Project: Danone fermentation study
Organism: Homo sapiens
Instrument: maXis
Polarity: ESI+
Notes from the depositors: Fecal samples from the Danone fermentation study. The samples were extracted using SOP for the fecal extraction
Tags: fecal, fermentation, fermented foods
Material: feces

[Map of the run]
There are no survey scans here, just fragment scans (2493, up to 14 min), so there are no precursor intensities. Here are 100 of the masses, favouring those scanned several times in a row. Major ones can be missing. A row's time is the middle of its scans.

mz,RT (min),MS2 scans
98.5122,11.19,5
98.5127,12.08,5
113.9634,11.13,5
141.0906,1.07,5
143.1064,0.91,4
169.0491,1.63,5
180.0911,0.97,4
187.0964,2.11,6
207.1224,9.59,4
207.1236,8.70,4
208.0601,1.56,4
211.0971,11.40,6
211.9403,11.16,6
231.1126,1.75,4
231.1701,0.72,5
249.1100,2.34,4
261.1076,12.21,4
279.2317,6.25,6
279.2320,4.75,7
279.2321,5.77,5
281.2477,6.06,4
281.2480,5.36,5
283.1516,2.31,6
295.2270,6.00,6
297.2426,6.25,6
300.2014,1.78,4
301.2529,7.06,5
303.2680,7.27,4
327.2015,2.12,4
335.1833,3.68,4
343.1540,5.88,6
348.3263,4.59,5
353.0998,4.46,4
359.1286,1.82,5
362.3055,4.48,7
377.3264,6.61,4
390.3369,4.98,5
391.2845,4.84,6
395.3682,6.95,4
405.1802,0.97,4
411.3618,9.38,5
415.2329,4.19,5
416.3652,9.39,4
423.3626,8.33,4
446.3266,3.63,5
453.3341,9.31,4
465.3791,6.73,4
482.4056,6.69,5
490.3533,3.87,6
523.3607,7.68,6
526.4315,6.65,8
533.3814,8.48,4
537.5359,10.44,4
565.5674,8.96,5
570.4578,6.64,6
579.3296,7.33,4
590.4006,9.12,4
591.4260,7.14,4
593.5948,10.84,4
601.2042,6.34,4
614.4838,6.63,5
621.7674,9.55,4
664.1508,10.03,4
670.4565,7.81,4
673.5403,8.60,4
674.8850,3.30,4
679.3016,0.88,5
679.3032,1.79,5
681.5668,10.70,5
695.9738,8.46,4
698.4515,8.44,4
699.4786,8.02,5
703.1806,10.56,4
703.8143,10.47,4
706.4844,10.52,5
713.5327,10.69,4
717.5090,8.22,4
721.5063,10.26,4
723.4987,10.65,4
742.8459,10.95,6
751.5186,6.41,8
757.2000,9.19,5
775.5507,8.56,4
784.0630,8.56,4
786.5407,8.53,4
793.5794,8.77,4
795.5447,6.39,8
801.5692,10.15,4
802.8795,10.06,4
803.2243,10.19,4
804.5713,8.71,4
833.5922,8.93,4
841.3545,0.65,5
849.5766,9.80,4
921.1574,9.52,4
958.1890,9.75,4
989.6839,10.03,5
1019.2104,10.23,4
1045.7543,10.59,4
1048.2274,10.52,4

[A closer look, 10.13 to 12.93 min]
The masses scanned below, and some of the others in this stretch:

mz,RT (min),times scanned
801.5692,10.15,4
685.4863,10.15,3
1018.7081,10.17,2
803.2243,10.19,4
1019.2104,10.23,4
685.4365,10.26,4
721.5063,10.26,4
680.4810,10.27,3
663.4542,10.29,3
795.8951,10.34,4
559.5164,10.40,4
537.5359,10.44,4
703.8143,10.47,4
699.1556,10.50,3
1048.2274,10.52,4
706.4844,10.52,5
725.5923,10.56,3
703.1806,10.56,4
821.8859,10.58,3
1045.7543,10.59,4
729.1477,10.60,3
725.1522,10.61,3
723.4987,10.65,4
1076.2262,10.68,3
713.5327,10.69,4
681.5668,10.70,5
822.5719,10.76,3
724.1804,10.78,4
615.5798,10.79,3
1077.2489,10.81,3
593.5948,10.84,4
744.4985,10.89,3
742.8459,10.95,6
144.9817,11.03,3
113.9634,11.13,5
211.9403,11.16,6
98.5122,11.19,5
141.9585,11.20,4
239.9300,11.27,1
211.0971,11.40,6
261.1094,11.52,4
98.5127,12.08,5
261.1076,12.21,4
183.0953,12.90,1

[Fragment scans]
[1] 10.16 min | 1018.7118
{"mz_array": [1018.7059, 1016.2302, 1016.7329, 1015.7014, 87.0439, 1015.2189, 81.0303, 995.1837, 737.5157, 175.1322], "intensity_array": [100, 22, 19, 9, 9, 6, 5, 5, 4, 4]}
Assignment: Small ions: 87.0439 C4H7O2+.

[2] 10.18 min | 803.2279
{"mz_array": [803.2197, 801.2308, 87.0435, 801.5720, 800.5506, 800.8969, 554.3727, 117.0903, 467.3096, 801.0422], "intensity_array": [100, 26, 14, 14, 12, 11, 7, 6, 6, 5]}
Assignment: Small ions: 117.0903 C6H13O2+, 87.0435 C4H7O2+.

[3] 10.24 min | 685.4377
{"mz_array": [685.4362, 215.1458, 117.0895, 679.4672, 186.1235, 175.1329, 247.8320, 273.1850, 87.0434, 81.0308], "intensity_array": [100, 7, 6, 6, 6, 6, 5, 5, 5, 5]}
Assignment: Tentative composition C42H63NaO4P+. This ion alone may not settle the call.

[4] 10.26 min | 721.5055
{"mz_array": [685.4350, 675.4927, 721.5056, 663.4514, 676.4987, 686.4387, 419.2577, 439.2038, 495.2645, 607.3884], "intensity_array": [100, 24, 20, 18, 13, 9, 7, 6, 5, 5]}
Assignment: Tentative composition C44H70N2O4P+. This ion alone may not settle the call. Much of the strong signal is not assigned to this ion.

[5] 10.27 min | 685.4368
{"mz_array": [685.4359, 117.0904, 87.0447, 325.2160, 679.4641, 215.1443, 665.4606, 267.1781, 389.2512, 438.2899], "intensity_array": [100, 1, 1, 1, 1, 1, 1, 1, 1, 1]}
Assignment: Tentative composition C42H63NaO4P+. This ion alone may not settle the call.

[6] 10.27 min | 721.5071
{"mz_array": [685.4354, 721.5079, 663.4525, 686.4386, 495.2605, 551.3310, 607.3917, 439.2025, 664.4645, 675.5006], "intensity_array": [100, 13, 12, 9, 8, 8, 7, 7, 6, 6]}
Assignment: Tentative composition C44H70N2O4P+. This ion alone may not settle the call. Much of the strong signal is not assigned to this ion.

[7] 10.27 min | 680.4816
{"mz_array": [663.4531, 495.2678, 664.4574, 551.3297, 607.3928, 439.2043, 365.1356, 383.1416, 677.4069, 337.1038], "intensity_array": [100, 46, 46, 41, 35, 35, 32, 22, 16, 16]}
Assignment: Tentative composition C42H67NO4P+. This scan alone may not settle the call.

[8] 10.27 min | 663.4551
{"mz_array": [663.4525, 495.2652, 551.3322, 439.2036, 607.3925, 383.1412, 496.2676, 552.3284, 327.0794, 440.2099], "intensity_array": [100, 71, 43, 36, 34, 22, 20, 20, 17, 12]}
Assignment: C42H63O4P, seen as [M+H]+. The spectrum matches Tris(2,4-di-tert-butylphenyl)phosphate, CC(C)(C)c1ccc(OP(=O)(Oc2ccc(C(C)(C)C)cc2C(C)(C)C)Oc2ccc(C(C)(C)C)cc2C(C)(C)C)c(C(C)(C)C)c1 (MSI level 2). A positional isomer or stereoisomer could give the same spectrum. Class: Organic phosphoric acids and derivatives.
Peak assignments: m/z 383.1412 C22H24O4P+; m/z 439.2036 C26H32O4P+; m/z 495.2652 C30H40O4P+; m/z 663.4525 C42H64O4P+ (precursor)

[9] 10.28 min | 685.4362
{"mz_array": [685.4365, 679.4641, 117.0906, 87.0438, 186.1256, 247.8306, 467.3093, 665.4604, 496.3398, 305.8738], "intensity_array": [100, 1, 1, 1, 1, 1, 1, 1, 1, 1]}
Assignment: Appears at about the same time as scan 8, and the two masses fit one molecule, C42H63O4P, as [M+H]+ there and [M+Na]+ here. The ion is then C42H63NaO4P+.

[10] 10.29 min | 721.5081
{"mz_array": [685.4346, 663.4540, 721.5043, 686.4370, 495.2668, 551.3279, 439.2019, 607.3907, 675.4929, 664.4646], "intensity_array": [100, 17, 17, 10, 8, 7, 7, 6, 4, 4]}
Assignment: Tentative composition C44H70N2O4P+. This ion alone may not settle the call. Much of the strong signal is not assigned to this ion.

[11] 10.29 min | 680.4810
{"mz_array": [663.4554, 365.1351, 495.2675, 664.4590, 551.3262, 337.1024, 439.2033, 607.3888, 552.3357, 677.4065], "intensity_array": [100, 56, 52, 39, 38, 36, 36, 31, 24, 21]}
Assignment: Comes out with scan 8, and the two masses fit one molecule, C42H63O4P, as [M+H]+ there and [M+NH4]+ here. The ion is then C42H67NO4P+.

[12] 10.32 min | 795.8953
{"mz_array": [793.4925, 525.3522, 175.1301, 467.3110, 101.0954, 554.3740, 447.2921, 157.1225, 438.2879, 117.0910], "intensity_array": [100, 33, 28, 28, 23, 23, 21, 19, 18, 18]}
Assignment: Small ions: 157.1225 C9H17O2+, 117.0910 C6H13O2+, 101.0954 C6H13O+.

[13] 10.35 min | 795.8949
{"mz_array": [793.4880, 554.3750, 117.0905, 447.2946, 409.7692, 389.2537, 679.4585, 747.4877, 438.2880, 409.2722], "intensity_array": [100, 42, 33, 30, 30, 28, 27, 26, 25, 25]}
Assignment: Small ions: 117.0905 C6H13O2+.

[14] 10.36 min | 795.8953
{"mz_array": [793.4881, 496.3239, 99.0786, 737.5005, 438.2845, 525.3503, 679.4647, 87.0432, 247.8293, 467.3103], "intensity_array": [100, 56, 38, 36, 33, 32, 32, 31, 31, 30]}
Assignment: Unknown.

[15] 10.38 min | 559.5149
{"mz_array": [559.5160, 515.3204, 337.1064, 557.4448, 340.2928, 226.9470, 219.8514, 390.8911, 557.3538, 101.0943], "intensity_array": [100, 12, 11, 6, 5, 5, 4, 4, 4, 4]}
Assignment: Tentative composition C34H68N2NaO2+. This ion alone may not settle the call.

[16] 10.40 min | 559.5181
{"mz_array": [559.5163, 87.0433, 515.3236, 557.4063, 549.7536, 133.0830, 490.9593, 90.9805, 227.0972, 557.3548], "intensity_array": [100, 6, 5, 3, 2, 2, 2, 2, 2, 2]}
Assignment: Composition C34H68N2NaO2+; not identified further. This ion alone may not settle the call.

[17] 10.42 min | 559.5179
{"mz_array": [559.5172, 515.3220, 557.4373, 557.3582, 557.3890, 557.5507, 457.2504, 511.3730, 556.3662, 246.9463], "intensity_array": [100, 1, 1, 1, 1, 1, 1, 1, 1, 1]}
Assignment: Composition C34H68N2NaO2+; not identified further. This ion alone may not settle the call.

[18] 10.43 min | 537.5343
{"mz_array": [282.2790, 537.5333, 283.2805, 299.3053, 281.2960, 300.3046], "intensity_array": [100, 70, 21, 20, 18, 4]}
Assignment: [M+H]+ of C34H68N2O2; a weak lead is N-[2-(hexadecanoylamino)ethyl]hexadecanamide, CCCCCCCCCCCCCCCC(=O)NCCNC(=O)CCCCCCCCCCCCCCC or something close to it. This scan alone may not settle the call. Confidence 0.70.
Peak assignments: m/z 282.2790 C18H36NO+; m/z 299.3053 C18H39N2O+; m/z 537.5333 C34H69N2O2+ (precursor)

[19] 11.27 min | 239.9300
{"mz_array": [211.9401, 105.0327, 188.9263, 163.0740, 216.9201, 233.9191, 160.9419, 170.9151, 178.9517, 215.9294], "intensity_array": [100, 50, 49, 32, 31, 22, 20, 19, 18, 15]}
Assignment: Likely inorganic or metal-containing ion. Confidence 0.65.

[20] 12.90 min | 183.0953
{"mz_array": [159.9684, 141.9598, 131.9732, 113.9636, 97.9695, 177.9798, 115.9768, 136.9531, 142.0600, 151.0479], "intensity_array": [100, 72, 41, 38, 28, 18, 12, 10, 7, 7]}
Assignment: Likely inorganic or metal-containing ion. Confidence 0.80.

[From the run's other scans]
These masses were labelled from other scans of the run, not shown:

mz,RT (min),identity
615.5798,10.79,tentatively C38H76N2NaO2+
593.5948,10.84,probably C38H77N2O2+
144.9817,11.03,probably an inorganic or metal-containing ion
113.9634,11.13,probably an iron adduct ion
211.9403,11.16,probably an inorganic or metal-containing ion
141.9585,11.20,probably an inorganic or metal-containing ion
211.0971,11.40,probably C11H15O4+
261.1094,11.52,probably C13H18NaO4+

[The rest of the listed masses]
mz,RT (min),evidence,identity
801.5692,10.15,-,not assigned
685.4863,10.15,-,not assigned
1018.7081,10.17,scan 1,not assigned
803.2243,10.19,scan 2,not assigned
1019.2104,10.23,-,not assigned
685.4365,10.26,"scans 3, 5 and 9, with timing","probably [M+Na]+ of the molecule that gives 663.4542 (putatively Tris(2,4-di-tert-butylphenyl)phosphate), usually a lab contaminant"
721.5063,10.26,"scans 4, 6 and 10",tentatively C44H70N2O4P+ (the spectrum may be mixed)
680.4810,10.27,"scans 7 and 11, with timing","probably [M+NH4]+ of the molecule that gives 663.4542 (putatively Tris(2,4-di-tert-butylphenyl)phosphate), usually a lab contaminant"
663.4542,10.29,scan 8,"putatively Tris(2,4-di-tert-butylphenyl)phosphate, C42H63O4P [M+H]+, usually a lab contaminant"
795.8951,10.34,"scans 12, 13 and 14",not assigned
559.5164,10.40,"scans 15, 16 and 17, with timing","probably [M+Na]+ of the molecule that gives 537.5359 (tentatively N-[2-(hexadecanoylamino)ethyl]hexadecanamide or an isomer), usually a lab contaminant"
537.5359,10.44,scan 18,"tentatively N-[2-(hexadecanoylamino)ethyl]hexadecanamide or an isomer, C34H68N2O2 [M+H]+, usually a lab contaminant"
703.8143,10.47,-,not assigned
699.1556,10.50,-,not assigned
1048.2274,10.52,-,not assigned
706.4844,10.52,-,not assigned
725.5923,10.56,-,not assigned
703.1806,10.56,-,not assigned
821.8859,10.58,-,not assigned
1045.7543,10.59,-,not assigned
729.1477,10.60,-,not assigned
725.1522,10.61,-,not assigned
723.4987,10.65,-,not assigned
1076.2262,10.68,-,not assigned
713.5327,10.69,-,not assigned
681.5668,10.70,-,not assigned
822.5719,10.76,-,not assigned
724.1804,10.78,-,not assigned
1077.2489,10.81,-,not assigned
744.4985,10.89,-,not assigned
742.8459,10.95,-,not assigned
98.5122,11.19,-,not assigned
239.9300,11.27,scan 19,probably an inorganic or metal-containing ion
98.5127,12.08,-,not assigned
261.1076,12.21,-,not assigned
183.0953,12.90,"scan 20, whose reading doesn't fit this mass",not assigned

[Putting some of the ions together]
- At 10.29 min, 3 masses probably come from one molecule, putatively Tris(2,4-di-tert-butylphenyl)phosphate (C42H63O4P), usually a lab contaminant: 663.4542 [M+H]+, 685.4365 [M+Na]+ and 680.4810 [M+NH4]+.
- At 10.44 min, 2 masses probably come from one molecule, tentatively N-[2-(hexadecanoylamino)ethyl]hexadecanamide or an isomer (C34H68N2O2), usually a lab contaminant: 537.5359 [M+H]+ and 559.5164 [M+Na]+.